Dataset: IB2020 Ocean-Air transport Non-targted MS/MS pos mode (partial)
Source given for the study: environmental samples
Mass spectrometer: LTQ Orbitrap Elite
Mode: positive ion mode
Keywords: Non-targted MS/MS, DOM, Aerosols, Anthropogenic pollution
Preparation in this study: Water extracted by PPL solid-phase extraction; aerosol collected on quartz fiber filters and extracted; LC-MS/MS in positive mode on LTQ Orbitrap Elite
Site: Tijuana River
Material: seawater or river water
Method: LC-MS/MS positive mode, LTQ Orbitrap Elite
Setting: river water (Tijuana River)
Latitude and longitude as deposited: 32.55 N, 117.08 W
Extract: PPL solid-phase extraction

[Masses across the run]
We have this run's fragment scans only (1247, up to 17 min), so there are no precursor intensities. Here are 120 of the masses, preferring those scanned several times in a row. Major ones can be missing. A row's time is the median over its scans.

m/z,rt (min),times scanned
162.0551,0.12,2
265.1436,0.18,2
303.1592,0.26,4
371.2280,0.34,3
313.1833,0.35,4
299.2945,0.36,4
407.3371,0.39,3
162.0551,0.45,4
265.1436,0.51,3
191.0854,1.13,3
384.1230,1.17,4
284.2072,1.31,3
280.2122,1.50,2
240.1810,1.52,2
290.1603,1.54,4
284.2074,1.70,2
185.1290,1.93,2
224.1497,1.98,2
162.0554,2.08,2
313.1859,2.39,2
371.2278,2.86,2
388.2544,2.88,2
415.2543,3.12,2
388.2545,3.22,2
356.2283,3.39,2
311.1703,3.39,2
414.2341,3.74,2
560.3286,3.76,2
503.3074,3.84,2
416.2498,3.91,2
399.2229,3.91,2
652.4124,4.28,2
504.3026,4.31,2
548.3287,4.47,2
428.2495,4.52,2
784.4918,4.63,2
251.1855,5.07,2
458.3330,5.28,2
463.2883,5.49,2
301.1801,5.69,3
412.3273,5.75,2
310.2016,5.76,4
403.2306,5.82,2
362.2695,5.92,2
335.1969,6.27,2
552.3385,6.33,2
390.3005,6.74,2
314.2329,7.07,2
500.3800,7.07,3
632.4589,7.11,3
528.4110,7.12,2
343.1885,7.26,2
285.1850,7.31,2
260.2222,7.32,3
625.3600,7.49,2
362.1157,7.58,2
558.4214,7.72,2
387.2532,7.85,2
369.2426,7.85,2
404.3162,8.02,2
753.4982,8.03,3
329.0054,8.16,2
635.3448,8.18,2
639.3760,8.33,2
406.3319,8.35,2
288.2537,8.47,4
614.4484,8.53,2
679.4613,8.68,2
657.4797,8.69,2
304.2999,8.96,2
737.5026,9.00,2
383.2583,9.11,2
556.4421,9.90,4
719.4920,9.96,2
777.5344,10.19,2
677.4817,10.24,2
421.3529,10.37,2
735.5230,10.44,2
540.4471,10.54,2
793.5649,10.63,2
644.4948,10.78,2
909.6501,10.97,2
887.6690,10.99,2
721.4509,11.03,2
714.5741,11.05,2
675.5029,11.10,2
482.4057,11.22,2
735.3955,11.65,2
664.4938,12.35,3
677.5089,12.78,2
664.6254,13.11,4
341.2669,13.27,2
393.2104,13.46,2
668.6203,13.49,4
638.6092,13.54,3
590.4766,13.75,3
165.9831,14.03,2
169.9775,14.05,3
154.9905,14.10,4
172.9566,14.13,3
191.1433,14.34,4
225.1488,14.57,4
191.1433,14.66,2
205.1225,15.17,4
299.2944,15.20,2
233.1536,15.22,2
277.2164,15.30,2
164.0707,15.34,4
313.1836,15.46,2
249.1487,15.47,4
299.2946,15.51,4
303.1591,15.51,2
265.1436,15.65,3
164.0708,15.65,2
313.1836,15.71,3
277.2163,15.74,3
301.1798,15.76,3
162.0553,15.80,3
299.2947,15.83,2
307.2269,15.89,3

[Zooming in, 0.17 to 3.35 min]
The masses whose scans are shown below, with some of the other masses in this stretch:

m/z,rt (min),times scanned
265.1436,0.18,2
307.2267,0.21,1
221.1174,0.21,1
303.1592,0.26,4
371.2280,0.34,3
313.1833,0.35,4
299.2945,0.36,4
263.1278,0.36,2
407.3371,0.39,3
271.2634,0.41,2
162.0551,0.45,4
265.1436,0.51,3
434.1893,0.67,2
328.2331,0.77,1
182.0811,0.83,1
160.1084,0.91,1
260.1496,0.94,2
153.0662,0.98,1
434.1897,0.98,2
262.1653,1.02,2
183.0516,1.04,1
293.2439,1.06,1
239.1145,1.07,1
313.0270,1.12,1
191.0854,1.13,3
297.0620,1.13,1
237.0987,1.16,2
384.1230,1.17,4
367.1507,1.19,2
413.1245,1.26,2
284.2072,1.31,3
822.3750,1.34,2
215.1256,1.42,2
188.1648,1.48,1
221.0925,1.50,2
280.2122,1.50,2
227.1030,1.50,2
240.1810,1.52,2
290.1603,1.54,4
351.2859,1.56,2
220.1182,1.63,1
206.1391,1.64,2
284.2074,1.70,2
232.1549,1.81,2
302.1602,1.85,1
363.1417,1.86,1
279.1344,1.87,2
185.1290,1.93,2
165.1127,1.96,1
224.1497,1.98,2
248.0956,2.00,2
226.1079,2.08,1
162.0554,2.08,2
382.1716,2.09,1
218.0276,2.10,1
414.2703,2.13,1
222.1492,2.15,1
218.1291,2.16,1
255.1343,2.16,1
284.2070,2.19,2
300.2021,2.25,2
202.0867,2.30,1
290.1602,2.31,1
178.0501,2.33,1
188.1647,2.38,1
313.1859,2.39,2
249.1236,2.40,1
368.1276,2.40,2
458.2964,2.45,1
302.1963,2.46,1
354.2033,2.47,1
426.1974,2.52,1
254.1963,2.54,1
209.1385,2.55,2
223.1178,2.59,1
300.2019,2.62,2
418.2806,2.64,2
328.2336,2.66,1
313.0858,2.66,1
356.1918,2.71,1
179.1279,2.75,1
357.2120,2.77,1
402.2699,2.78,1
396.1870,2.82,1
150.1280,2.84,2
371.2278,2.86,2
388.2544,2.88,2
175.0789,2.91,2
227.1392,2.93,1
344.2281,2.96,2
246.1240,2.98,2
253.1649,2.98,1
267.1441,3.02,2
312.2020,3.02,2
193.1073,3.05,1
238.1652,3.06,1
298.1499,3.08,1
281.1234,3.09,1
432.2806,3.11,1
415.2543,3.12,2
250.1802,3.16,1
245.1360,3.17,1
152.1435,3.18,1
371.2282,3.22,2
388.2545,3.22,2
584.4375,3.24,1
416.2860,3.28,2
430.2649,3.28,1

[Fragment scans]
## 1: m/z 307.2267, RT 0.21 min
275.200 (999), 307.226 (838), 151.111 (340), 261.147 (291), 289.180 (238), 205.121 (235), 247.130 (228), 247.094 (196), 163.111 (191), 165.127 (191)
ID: The ion is C19H31O3+.
Structure candidates for C19H30O3 [M+H]+, most likely first:
  CCC=CCC1=C(CCCCCCCC(=O)OC)CCC1=O (in silico), p=11%
  CCCC=CC1=C(CCCCCCCC(=O)OC)C(=O)CC1, p=6%
  CCC=CC=COC=CC=CCCCCCCCC(=O)OC, p=3%
  something else, p=80%
Peak assignments:
  m/z 307.226 precursor
  m/z 275.200 C18H27O2+
  m/z 205.121 C13H17O2+
  m/z 165.127 C11H17O+
  m/z 163.111 C11H15O+
  m/z 151.111 C10H15O+

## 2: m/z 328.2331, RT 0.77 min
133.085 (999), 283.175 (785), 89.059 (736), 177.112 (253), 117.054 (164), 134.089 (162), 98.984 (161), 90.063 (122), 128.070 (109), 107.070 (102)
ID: C14H34NO7+; most likely C14H30O7 as [M+NH4]+. No structure assigned. Class: Organooxygen compounds.
Structure candidates for C14H30O7 [M+NH4]+, most likely first:
  CCOCCOCCOCCOCCOCCOCCO, p=29%
  CCC(O)COCCOCCOCCOCCOCCO, p=3%
  something else, p=68%
Peak assignments:
  m/z 283.175 C12H27O7+
  m/z 177.112 C8H17O4+
  m/z 133.085 C6H13O3+
  m/z 117.054 C5H9O3+
  m/z 107.070 C4H11O3+
  m/z 89.059 C4H9O2+

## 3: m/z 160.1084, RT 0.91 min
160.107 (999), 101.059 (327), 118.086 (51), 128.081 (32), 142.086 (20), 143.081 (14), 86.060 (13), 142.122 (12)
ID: C6H14N3O2+; most likely C6H13N3O2 as [M+H]+. No structure assigned.
Structure candidates for C6H13N3O2 [M+H]+, most likely first:
  Guanidinobutyric acid methyl ester, COC(=O)CCCNC(=N)N, p=37%
  delta-guanidinovaleric acid, N=C(N)NCCCCC(=O)O, p=7%
  something else, p=56%
Peak assignments:
  m/z 160.107 precursor
  m/z 143.081 C6H11N2O2+
  m/z 128.081 C5H10N3O+
  m/z 118.086 C5H12NO2+
  m/z 101.059 C5H9O2+
  m/z 86.060 C4H8NO+

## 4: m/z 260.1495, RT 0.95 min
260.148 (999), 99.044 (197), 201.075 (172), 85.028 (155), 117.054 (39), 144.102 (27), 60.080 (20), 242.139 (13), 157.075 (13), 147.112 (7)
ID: acylcarnitine; CAR 5:1;O; C12H21NO5; [M+H]+. The places of the oxygens and of any double bond are not determined.
Peak assignments:
  m/z 260.148 precursor
  m/z 201.075 C9H13O5+
  m/z 144.102 C7H14NO2+
  m/z 117.054 C5H9O3+
  m/z 99.044 C5H7O2+
  m/z 85.028 C4H5O2+
  m/z 60.080 C3H10N+

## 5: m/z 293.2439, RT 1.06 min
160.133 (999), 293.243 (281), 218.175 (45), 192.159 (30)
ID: [M+H]+ of C14H32N2O4: Edetol, CC(O)CN(CCN(CC(C)O)CC(C)O)CC(C)O, or an isomer much like it.
Structure candidates for C14H32N2O4 [M+H]+, most likely first:
  Edetol, CC(O)CN(CCN(CC(C)O)CC(C)O)CC(C)O, p=47%
  something else, p=53%
Peak assignments:
  m/z 293.243 precursor
  m/z 218.175 C11H24NO3+
  m/z 160.133 C8H18NO2+

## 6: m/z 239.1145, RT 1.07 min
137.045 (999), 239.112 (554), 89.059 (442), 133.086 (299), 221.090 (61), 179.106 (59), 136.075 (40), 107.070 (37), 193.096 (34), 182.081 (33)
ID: C10H15N4O3+; most likely C10H14N4O3 as [M+H]+. No structure assigned.
Structure candidates for C10H14N4O3 [M+H]+, most likely first:
  9-[4-hydroxy-3-(hydroxymethyl)butyl]-1H-purin-6-one, O=c1[nH]cnc2c1ncn2CCC(CO)CO, p=21%
  9-[(2R)-4-hydroxy-2-(hydroxymethyl)butyl]-1H-purin-6-one, O=c1[nH]cnc2c1ncn2CC(CO)CCO, p=4%
  something else, p=75%
Peak assignments:
  m/z 239.112 precursor
  m/z 137.045 C5H5N4O+
  m/z 136.075 C8H10NO+
  m/z 133.086 C6H13O3+
  m/z 89.059 C4H9O2+

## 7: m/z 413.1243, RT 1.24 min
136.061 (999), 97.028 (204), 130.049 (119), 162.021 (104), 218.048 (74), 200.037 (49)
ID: C15H21N6O6S+; most likely C15H20N6O6S as [M+H]+. No structure assigned.
Structure candidates for C15H20N6O6S [M+H]+, most likely first:
  CC(=O)NC(CSCC1OC(n2cnc3c(N)ncnc32)C(O)C1O)C(=O)O (in silico), p=22%
  something else, p=78%
Peak assignments:
  m/z 218.048 C8H12NO4S+
  m/z 200.037 C8H10NO3S+
  m/z 162.021 C5H8NO3S+
  m/z 136.061 C5H6N5+
  m/z 130.049 C5H8NO3+
  m/z 97.028 C5H5O2+

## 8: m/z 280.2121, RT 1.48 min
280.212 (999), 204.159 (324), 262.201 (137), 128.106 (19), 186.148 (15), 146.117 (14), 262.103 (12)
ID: C13H30NO5+; most likely C13H29NO5 as [M+H]+. No structure assigned.
Peak assignments:
  m/z 280.212 precursor
  m/z 262.201 C13H28NO4+
  m/z 204.159 C10H22NO3+
  m/z 186.148 C10H20NO2+
  m/z 146.117 C7H16NO2+
  m/z 128.106 C7H14NO+

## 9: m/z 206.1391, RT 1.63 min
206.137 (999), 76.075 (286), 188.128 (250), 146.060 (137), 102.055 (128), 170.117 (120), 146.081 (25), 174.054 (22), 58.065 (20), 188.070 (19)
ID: [M+H]+ of C9H19NO4, probably Dexpanthenol, CC(C)(CO)C(O)C(=O)NCCCO.
Structure candidates for C9H19NO4 [M+H]+, most likely first:
  Dexpanthenol, CC(C)(CO)C(O)C(=O)NCCCO, p=81%
  something else, p=19%
Peak assignments:
  m/z 206.137 precursor
  m/z 188.128 C9H18NO3+
  m/z 170.117 C9H16NO2+
  m/z 146.081 C6H12NO3+ from *NC(=O)C(O)C(C)(C)CO
  m/z 102.055 C4H8NO2+ from *C(=O)NCCCO
  m/z 76.075 C3H10NO+
  m/z 58.065 C3H8N+

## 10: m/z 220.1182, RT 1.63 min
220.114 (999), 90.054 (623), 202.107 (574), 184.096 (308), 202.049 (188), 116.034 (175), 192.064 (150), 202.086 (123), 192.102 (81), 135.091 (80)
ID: [M+H]+ of C9H17NO5, probably pantothenic acid, CC(C)(CO)C(O)C(=O)NCCC(=O)O.
Structure candidates for C9H17NO5 [M+H]+, most likely first:
  pantothenic acid, CC(C)(CO)C(O)C(=O)NCCC(=O)O, p=88%
  something else, p=12%
Peak assignments:
  m/z 202.107 C9H16NO4+
  m/z 184.096 C9H14NO3+
  m/z 116.034 C4H6NO3+ from *C(=O)NCCC(=O)O
  m/z 90.054 C3H8NO2+

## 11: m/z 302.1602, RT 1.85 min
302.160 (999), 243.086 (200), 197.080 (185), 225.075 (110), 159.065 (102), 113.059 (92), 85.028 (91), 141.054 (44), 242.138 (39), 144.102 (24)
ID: Fragments are those of a acylcarnitine. Mass fits CAR 7:2;O2, C14H23NO6, as [M+H]+. The places of the oxygens and of any double bond are not determined.
Peak assignments:
  m/z 302.160 precursor
  m/z 243.086 C11H15O6+
  m/z 242.138 C12H20NO4+
  m/z 225.075 C11H13O5+
  m/z 197.080 C10H13O4+
  m/z 159.065 C7H11O4+
  m/z 144.102 C7H14NO2+
  m/z 141.054 C7H9O3+
  m/z 113.059 C6H9O2+
  m/z 85.028 C4H5O2+

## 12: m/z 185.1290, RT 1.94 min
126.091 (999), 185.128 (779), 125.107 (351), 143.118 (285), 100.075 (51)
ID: [M+H]+ of C9H16N2O2, probably N-[3-(2-oxopyrrolidin-1-yl)propyl]acetamide, CC(=O)NCCCN1CCCC1=O.
Structure candidates for C9H16N2O2 [M+H]+, most likely first:
  N-[3-(2-oxopyrrolidin-1-yl)propyl]acetamide, CC(=O)NCCCN1CCCC1=O, p=75%
  something else, p=25%
Peak assignments:
  m/z 185.128 precursor
  m/z 143.118 C7H15N2O+
  m/z 126.091 C7H12NO+ from *CCCN1CCCC1=O
  m/z 125.107 C7H13N2+
  m/z 100.075 C5H10NO+

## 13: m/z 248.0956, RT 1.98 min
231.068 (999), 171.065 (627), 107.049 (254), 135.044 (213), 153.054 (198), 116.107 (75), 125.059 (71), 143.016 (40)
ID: Ion formula probably C10H18NO4S+.
Peak assignments:
  m/z 231.068 C10H15O4S+
  m/z 171.065 C8H11O4+
  m/z 153.054 C8H9O3+
  m/z 135.044 C8H7O2+
  m/z 125.059 C7H9O2+
  m/z 107.049 C7H7O+

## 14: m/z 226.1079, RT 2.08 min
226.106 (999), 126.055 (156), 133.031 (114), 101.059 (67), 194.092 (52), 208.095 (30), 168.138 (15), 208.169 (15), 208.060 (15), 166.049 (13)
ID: Ion formula probably C11H16NO4+.
Structure candidates for C11H15NO4 [M+H]+, most likely first:
  5-(3-hydroxy-2-methyl-4-oxo-1-pyridinyl)pentanoic acid, Cc1c(O)c(=O)ccn1CCCCC(=O)O, p=10%
  ethyl 3-(3-hydroxy-2-methyl-4-oxo-1-pyridinyl)propanoate, CCOC(=O)CCn1ccc(=O)c(O)c1C, p=5%
  Cc1c(O)c(=O)ccn1C1CCC(CO)O1, p=5%
  something else, p=80%
Peak assignments:
  m/z 226.106 precursor
  m/z 166.049 C8H8NO3+
  m/z 126.055 C6H8NO2+
  m/z 101.059 C5H9O2+

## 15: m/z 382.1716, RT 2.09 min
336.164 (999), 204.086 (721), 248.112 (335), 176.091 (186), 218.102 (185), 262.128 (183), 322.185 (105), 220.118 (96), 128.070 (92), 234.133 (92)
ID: C15H28NO10+; most likely C15H27NO10 as [M+H]+. No structure assigned.
Peak assignments:
  m/z 336.164 C14H26NO8+
  m/z 262.128 C11H20NO6+
  m/z 248.112 C10H18NO6+
  m/z 234.133 C10H20NO5+
  m/z 220.118 C9H18NO5+
  m/z 218.102 C9H16NO5+
  m/z 204.086 C8H14NO5+
  m/z 176.091 C7H14NO4+
  m/z 128.070 C6H10NO2+

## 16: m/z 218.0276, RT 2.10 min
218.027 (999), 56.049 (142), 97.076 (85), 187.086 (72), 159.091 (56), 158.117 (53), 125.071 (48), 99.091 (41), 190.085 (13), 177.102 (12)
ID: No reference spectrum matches. Formula: undetermined. Fragments with one fitting formula: 56.049 C3H6N+.

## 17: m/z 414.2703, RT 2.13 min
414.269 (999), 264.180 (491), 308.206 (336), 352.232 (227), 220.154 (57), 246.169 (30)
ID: C18H40NO9+; most likely C18H39NO9 as [M+H]+. No structure assigned.
Peak assignments:
  m/z 414.269 precursor
  m/z 352.232 C16H34NO7+
  m/z 308.206 C14H30NO6+
  m/z 264.180 C12H26NO5+
  m/z 220.154 C10H22NO4+

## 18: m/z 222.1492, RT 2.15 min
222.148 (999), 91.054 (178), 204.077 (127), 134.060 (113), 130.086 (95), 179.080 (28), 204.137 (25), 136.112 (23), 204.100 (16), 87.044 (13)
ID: The ion is C13H20NO2+.
Peak assignments:
  m/z 222.148 precursor
  m/z 204.137 C13H18NO+
  m/z 136.112 C9H14N+
  m/z 134.060 C8H8NO+
  m/z 130.086 C6H12NO2+
  m/z 91.054 C7H7+
  m/z 87.044 C4H7O2+

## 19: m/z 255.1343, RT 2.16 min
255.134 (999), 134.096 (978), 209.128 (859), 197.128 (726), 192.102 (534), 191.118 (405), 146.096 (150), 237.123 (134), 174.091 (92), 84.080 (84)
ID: C12H19N2O4+; most likely C12H18N2O4 as [M+H]+. No structure assigned.
Structure candidates for C12H18N2O4 [M+H]+, most likely first:
  pyrraline, NC(CCCCn1c(C=O)ccc1CO)C(=O)O, p=9%
  NC(CCCCn1cccc1C(=O)CO)C(=O)O (in silico), p=5%
  something else, p=86%
Peak assignments:
  m/z 255.134 precursor
  m/z 237.123 C12H17N2O3+
  m/z 209.128 C11H17N2O2+
  m/z 197.128 C10H17N2O2+
  m/z 192.102 C11H14NO2+
  m/z 191.118 C11H15N2O+
  m/z 174.091 C11H12NO+
  m/z 146.096 C10H12N+
  m/z 134.096 C9H12N+
  m/z 84.080 C5H10N+

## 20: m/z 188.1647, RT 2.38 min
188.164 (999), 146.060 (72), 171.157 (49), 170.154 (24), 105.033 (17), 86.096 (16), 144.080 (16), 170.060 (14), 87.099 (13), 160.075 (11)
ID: C10H22NO2+; most likely C10H21NO2 as [M+H]+. No structure assigned.

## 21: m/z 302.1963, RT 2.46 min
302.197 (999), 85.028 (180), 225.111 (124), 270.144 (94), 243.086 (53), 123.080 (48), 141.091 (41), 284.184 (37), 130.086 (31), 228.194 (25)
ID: Lipid: CAR 8:1;O (C15H27NO5, [M+H]+). The places of the oxygens and of any double bond are not determined.
Peak assignments:
  m/z 302.197 precursor
  m/z 284.184 C15H26NO4+
  m/z 228.194 C13H26NO2+
  m/z 225.111 C12H17O4+
  m/z 141.091 C8H13O2+
  m/z 130.086 C6H12NO2+
  m/z 123.080 C8H11O+
  m/z 85.028 C4H5O2+

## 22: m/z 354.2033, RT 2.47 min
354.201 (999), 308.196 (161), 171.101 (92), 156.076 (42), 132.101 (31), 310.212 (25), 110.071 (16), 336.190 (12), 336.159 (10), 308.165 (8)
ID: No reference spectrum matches. Formula candidates: C17H28N3O5+ 0.81. If right, neutral C17H27N3O5, [M+H]+. If C17H28N3O5+: peaks explained: 336.190 C17H26N3O4+, 310.212 C16H28N3O3+, 308.196 C16H26N3O3+, 171.101 C9H15O3+, 156.076 C6H10N3O2+, 132.101 C6H14NO2+, 110.071 C5H8N3+. Mass differences fit CO2 to 310.212, CH2O2 to 308.196.

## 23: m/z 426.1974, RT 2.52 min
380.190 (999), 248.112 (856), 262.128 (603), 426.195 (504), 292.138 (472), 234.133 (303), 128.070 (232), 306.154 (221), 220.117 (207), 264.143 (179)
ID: The ion is C17H32NO11+.
Peak assignments:
  m/z 426.195 precursor
  m/z 380.190 C16H30NO9+
  m/z 306.154 C13H24NO7+
  m/z 292.138 C12H22NO7+
  m/z 264.143 C11H22NO6+
  m/z 262.128 C11H20NO6+
  m/z 248.112 C10H18NO6+
  m/z 234.133 C10H20NO5+
  m/z 220.117 C9H18NO5+
  m/z 128.070 C6H10NO2+

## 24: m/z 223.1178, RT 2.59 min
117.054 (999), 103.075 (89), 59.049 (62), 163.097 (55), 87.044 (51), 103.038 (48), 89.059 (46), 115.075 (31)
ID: C9H19O6+; most likely C9H18O6 as [M+H]+. No structure assigned.
Structure candidates for C9H18O6 [M+H]+, most likely first:
  methyl 2-[2-[2-(2-hydroxyethoxy)ethoxy]ethoxy]acetate, COC(=O)COCCOCCOCCO, p=22%
  2-[2-(2-hydroxyethoxy)ethoxy]ethyl 2-methoxyacetate, COCC(=O)OCCOCCOCCO, p=12%
  something else, p=66%
Peak assignments:
  m/z 117.054 C5H9O3+
  m/z 103.075 C5H11O2+
  m/z 103.038 C4H7O3+
  m/z 89.059 C4H9O2+
  m/z 87.044 C4H7O2+
  m/z 59.049 C3H7O+

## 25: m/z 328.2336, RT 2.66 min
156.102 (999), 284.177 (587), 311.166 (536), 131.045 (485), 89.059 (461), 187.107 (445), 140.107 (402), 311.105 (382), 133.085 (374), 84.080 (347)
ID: The ion is C14H34NO7+. A better scan would help confirm this. Some main peaks are unassigned, so the spectrum may be mixed.

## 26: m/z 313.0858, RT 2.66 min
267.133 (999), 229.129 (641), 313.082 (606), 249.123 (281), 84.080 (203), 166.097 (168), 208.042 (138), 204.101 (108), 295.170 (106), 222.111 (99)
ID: The ion is C13H17N2O5S+. A better scan would help confirm this.

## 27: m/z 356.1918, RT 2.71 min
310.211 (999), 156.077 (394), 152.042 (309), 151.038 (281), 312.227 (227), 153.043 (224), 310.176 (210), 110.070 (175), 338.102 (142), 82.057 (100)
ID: Ion formula probably C14H30NO9+. A better scan would help confirm this.

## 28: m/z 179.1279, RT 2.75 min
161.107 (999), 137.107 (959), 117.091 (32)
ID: Ion formula probably C8H19O4+. Some main peaks are unassigned, so the spectrum may be mixed.

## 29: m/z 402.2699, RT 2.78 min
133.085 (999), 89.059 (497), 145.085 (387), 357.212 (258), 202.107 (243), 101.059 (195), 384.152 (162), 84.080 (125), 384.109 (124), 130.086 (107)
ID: Ion formula probably C17H40NO9+. A better scan would help confirm this.
Peak assignments:
  m/z 357.212 C15H33O9+
  m/z 202.107 C9H16NO4+
  m/z 145.085 C7H13O3+
  m/z 133.085 C6H13O3+
  m/z 101.059 C5H9O2+
  m/z 89.059 C4H9O2+

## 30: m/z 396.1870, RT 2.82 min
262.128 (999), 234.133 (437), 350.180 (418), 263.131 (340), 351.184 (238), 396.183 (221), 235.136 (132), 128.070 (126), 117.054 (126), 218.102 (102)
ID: C16H30NO10+; most likely C16H29NO10 as [M+H]+. No structure assigned. Class: Carboxylic acids and derivatives.
Peak assignments:
  m/z 396.183 precursor
  m/z 350.180 C15H28NO8+
  m/z 262.128 C11H20NO6+
  m/z 234.133 C10H20NO5+
  m/z 218.102 C9H16NO5+
  m/z 128.070 C6H10NO2+
  m/z 117.054 C5H9O3+

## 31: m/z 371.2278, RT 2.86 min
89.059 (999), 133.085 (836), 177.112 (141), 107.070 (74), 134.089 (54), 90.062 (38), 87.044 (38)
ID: [M+H]+ of C16H34O9: Octaethylene glycol, OCCOCCOCCOCCOCCOCCOCCOCCO, or an isomer much like it. Class: Organooxygen compounds.
Structure candidates for C16H34O9 [M+H]+, most likely first:
  Octaethylene glycol, OCCOCCOCCOCCOCCOCCOCCOCCO, p=46%
  something else, p=54%
Peak assignments:
  m/z 177.112 C8H17O4+
  m/z 133.085 C6H13O3+
  m/z 107.070 C4H11O3+
  m/z 89.059 C4H9O2+

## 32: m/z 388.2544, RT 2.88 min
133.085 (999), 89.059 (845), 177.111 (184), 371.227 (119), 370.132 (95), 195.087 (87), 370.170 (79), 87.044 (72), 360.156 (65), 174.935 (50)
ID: Elutes with scan 31, and the two masses fit one molecule, C16H34O9, as [M+H]+ there and [M+NH4]+ here. [M+NH4]+ of C16H34O9, probably Octaethylene glycol, OCCOCCOCCOCCOCCOCCOCCOCCO.
Structure candidates for C16H34O9 [M+NH4]+, most likely first:
  Octaethylene glycol, OCCOCCOCCOCCOCCOCCOCCOCCO, p=83%
  something else, p=17%
Peak assignments:
  m/z 371.227 C16H35O9+
  m/z 177.111 C8H17O4+ from *CCOCCOCCOCCO
  m/z 133.085 C6H13O3+ from *CCOCCOCCO
  m/z 89.059 C4H9O2+ from *CCOCCO
  m/z 87.044 C4H7O2+

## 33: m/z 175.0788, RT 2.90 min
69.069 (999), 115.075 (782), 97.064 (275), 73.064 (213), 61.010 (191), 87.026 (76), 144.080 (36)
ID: The ion is C8H15O2S+.
Peak assignments:
  m/z 115.075 C6H11O2+
  m/z 97.064 C6H9O+
  m/z 87.026 C4H7S+
  m/z 73.064 C4H9O+
  m/z 69.069 C5H9+
  m/z 61.010 C2H5S+

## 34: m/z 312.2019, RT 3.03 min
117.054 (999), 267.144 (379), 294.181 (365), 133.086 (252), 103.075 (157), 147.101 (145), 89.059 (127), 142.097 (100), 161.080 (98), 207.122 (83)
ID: C13H30NO7+; most likely C13H26O7 as [M+NH4]+. No structure assigned.
Structure candidates for C13H26O7 [M+NH4]+, most likely first:
  CCOCCOCCOCCOCCOCC(=O)OC, p=8%
  CCOC(=O)CCOCCOCCOCCOCCO, p=7%
  something else, p=85%
Peak assignments:
  m/z 267.144 C11H23O7+
  m/z 207.122 C9H19O5+
  m/z 161.080 C7H13O4+
  m/z 147.101 C7H15O3+
  m/z 133.086 C6H13O3+
  m/z 117.054 C5H9O3+
  m/z 103.075 C5H11O2+
  m/z 89.059 C4H9O2+

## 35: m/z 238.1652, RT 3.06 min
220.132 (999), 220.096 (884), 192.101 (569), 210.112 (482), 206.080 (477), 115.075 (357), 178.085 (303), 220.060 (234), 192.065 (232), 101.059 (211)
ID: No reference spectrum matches. Formula: undetermined.

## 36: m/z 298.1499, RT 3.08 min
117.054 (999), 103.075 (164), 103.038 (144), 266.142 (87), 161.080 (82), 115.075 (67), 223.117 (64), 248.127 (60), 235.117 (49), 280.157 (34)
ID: Tentatively COC(=O)COCCOCCOCCOCC(=O)O (C11H20O8, [M+NH4]+). Class: Carboxylic acids and derivatives.
Structure candidates for C11H20O8 [M+NH4]+, most likely first:
  COC(=O)COCCOCCOCCOCC(=O)O, p=55%
  something else, p=45%
Peak assignments:
  m/z 235.117 C10H19O6+
  m/z 223.117 C9H19O6+
  m/z 161.080 C7H13O4+
  m/z 117.054 C5H9O3+
  m/z 115.075 C6H11O2+
  m/z 103.075 C5H11O2+
  m/z 103.038 C4H7O3+

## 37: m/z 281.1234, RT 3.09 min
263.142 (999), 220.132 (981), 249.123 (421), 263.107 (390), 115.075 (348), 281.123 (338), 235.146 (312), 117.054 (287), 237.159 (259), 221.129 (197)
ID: The ion is C11H21O8+. A better scan would help confirm this.

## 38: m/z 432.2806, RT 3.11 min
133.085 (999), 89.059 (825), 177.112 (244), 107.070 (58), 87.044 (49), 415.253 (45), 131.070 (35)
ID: [M+NH4]+ of C18H38O10, probably Nonaethylene glycol, OCCOCCOCCOCCOCCOCCOCCOCCOCCO.
Structure candidates for C18H38O10 [M+NH4]+, most likely first:
  Nonaethylene glycol, OCCOCCOCCOCCOCCOCCOCCOCCOCCO, p=88%
  something else, p=12%
Peak assignments:
  m/z 415.253 C18H39O10+
  m/z 177.112 C8H17O4+ from *CCOCCOCCOCCO
  m/z 133.085 C6H13O3+ from *CCOCCOCCO
  m/z 107.070 C4H11O3+ from *OCCOCCO
  m/z 89.059 C4H9O2+ from *CCOCCO
  m/z 87.044 C4H7O2+

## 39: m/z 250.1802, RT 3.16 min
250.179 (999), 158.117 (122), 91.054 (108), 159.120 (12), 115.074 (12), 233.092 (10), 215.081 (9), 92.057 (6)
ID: C15H24NO2+; most likely C15H24NO2 as [M]+. No structure assigned.
Structure candidates for C15H24NO2 [M]+, most likely first:
  COC(=O)CCCC[N+](C)(C)Cc1ccccc1 (in silico), p=8%
  C[N+](C)(CCCCCC(=O)O)Cc1ccccc1 (in silico), p=3%
  benzyl-dimethyl-(3-propanoyloxypropyl)azanium, CCC(=O)OCCC[N+](C)(C)Cc1ccccc1, p=3%
  something else, p=86%
Peak assignments:
  m/z 250.179 precursor
  m/z 158.117 C8H16NO2+
  m/z 115.074 C6H11O2+
  m/z 91.054 C7H7+

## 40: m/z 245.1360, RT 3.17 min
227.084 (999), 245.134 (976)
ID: The ion is C10H22NaO5+. Another ion of the same compound would help confirm this.

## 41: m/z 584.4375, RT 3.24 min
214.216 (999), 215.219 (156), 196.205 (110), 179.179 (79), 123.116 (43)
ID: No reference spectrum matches. Formula candidates: C29H62NO10+ 0.74. If right, neutral C29H58O10, [M+NH4]+. If C29H62NO10+: fragment formulas: 214.216 C13H28NO+, 196.205 C13H26N+, 179.179 C13H23+, 123.116 C9H15+.

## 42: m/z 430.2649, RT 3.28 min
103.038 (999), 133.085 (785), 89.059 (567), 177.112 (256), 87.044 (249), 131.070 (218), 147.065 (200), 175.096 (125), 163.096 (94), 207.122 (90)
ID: Tentatively CCOC(=O)COCCOCCOCCOCCOCCOCCOCCO (C18H36O10, [M+NH4]+). Class: Carboxylic acids and derivatives.
Structure candidates for C18H36O10 [M+NH4]+, most likely first:
  CCOC(=O)COCCOCCOCCOCCOCCOCCOCCO, p=68%
  COC(=O)CCOCCOCCOCCOCCOCCOCCOCCO, p=5%
  something else, p=27%
Peak assignments:
  m/z 207.122 C9H19O5+
  m/z 177.112 C8H17O4+
  m/z 175.096 C8H15O4+
  m/z 163.096 C7H15O4+
  m/z 147.065 C6H11O4+
  m/z 133.085 C6H13O3+
  m/z 131.070 C6H11O3+
  m/z 103.038 C4H7O3+
  m/z 89.059 C4H9O2+
  m/z 87.044 C4H7O2+

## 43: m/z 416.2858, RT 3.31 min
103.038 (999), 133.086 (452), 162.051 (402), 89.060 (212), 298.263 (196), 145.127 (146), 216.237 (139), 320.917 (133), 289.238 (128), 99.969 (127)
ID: C18H42NO9+; most likely C18H38O9 as [M+NH4]+. No structure assigned. A better scan would help confirm this.
Structure candidates for C18H38O9 [M+NH4]+, most likely first:
  3,6,9,12,15,18,21,24-octaoxahexacosan-1-ol, CCOCCOCCOCCOCCOCCOCCOCCOCCO, p=35%
  OCCOCCOCCOCCCCOCCOCCOCCOCCO, p=4%
  something else, p=61%
Peak assignments:
  m/z 133.086 C6H13O3+
  m/z 103.038 C4H7O3+
  m/z 89.060 C4H9O2+

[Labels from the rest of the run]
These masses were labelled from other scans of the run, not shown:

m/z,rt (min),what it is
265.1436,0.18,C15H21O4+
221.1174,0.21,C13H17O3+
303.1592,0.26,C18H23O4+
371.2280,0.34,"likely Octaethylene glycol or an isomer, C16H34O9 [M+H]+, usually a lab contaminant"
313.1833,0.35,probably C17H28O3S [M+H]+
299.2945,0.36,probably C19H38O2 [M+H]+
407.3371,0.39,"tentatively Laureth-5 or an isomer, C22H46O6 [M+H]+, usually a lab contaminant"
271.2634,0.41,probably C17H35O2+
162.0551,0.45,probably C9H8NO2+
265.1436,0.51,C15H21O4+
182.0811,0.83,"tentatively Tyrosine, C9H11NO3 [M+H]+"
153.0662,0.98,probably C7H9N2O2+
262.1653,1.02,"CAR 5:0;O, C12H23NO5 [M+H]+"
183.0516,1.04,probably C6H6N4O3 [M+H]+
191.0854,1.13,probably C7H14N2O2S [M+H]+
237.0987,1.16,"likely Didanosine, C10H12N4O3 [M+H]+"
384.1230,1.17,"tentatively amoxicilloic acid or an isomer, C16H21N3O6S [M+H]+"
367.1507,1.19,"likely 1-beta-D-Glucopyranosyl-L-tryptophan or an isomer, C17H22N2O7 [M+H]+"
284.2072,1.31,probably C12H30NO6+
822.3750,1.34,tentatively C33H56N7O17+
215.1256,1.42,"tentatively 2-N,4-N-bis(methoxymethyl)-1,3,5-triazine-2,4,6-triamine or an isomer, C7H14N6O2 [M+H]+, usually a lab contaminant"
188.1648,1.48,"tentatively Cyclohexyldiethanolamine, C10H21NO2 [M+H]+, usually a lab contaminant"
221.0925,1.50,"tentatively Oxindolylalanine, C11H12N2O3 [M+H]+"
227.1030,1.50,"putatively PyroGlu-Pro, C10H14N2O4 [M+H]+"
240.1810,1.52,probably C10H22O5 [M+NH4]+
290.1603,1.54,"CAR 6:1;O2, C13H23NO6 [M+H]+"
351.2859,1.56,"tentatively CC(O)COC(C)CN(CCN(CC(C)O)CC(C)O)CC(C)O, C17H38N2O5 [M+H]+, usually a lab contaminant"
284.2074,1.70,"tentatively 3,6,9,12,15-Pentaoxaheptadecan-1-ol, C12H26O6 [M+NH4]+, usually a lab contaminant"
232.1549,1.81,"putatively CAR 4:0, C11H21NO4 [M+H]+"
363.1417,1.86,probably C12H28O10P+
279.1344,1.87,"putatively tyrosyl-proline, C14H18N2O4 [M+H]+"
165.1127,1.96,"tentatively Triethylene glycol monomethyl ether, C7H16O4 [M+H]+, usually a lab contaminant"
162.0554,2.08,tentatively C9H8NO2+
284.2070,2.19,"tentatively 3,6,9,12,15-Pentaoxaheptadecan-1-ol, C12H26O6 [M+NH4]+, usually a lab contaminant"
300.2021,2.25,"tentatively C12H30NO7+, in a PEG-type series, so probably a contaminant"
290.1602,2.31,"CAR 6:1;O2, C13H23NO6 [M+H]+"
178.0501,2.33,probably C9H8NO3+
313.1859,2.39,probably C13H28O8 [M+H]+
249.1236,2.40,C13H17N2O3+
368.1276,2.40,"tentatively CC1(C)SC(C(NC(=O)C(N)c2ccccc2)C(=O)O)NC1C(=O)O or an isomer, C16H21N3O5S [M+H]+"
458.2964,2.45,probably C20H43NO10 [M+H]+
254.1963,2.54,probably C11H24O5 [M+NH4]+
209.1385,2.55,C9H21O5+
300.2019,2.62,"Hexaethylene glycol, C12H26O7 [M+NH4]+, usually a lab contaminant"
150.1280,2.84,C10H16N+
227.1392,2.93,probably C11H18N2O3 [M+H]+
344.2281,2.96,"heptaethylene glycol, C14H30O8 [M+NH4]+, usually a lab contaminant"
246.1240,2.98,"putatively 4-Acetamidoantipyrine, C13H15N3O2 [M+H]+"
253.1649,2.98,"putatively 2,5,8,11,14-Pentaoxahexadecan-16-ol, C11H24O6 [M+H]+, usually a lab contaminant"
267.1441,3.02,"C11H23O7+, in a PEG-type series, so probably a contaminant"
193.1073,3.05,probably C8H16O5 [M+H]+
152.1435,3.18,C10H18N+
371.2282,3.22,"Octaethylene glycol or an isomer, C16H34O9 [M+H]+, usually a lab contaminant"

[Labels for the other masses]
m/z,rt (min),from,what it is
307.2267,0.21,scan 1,C19H31O3+
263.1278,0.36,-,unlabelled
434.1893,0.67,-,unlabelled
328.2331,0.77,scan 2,probably C14H30O7 [M+NH4]+
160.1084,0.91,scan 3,probably C6H13N3O2 [M+H]+
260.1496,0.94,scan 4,"CAR 5:1;O, C12H21NO5 [M+H]+"
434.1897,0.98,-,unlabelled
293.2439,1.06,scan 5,"Edetol or an isomer, C14H32N2O4 [M+H]+, usually a lab contaminant"
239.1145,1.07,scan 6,probably C10H14N4O3 [M+H]+
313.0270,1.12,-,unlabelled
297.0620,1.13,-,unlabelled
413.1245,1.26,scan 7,probably C15H20N6O6S [M+H]+
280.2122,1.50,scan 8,probably C13H29NO5 [M+H]+
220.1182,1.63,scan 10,"likely pantothenic acid, C9H17NO5 [M+H]+"
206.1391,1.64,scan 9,"likely Dexpanthenol, C9H19NO4 [M+H]+"
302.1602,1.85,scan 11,"CAR 7:2;O2, C14H23NO6 [M+H]+"
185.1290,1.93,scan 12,"likely N-[3-(2-oxopyrrolidin-1-yl)propyl]acetamide, C9H16N2O2 [M+H]+"
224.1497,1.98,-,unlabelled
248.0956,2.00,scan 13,tentatively C10H18NO4S+
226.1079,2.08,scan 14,tentatively C11H16NO4+
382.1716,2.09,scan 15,probably C15H27NO10 [M+H]+
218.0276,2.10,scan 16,unlabelled
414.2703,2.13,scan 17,probably C18H39NO9 [M+H]+
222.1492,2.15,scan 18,C13H20NO2+
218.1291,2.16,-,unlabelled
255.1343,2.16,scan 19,probably C12H18N2O4 [M+H]+
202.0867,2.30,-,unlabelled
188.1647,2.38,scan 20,probably C10H21NO2 [M+H]+
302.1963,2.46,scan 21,"CAR 8:1;O, C15H27NO5 [M+H]+"
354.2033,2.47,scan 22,unlabelled
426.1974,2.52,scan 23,C17H32NO11+
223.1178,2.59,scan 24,"probably C9H18O6 [M+H]+, in a PEG-type series, so probably a contaminant"
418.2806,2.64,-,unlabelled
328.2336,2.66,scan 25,probably C14H34NO7+ (the spectrum may be mixed)
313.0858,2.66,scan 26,probably C13H17N2O5S+
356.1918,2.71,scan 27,tentatively C14H30NO9+
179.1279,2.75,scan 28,tentatively C8H19O4+ (the spectrum may be mixed)
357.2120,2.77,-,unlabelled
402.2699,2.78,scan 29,tentatively C17H40NO9+
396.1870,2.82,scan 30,probably C16H29NO10 [M+H]+
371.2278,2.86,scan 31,"Octaethylene glycol or an isomer, C16H34O9 [M+H]+, usually a lab contaminant"
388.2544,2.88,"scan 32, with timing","probably [M+NH4]+ of the molecule that gives 371.2278 (Octaethylene glycol or an isomer), usually a lab contaminant"
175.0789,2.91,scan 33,C8H15O2S+
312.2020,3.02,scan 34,probably C13H26O7 [M+NH4]+
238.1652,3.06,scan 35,unlabelled
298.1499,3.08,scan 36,"tentatively COC(=O)COCCOCCOCCOCC(=O)O, C11H20O8 [M+NH4]+, usually a lab contaminant"
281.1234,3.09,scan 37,probably C11H21O8+
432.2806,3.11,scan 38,"likely Nonaethylene glycol, C18H38O10 [M+NH4]+, usually a lab contaminant"
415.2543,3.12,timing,"probably [M+H]+ of the molecule that gives 432.2806 (likely Nonaethylene glycol), usually a lab contaminant"
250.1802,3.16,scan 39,probably C15H24NO2 [M]+
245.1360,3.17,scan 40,probably C10H22NaO5+
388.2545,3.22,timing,"probably [M+NH4]+ of the molecule that gives 371.2282 (Octaethylene glycol or an isomer), usually a lab contaminant"
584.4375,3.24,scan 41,unlabelled
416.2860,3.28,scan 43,probably C18H38O9 [M+NH4]+
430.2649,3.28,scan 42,"tentatively CCOC(=O)COCCOCCOCCOCCOCCOCCOCCO, C18H36O10 [M+NH4]+, usually a lab contaminant"

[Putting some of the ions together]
- At 2.86 min, 2 masses probably come from one molecule, Octaethylene glycol or an isomer (C16H34O9), usually a lab contaminant: 371.2278 [M+H]+ and 388.2544 [M+NH4]+.
- At 3.11 min, 2 masses probably come from one molecule, likely Nonaethylene glycol (C18H38O10), usually a lab contaminant: 432.2806 [M+NH4]+ and 415.2543 [M+H]+.
- At 3.22 min, 2 masses probably come from one molecule, Octaethylene glycol or an isomer (C16H34O9), usually a lab contaminant: 371.2282 [M+H]+ and 388.2545 [M+NH4]+.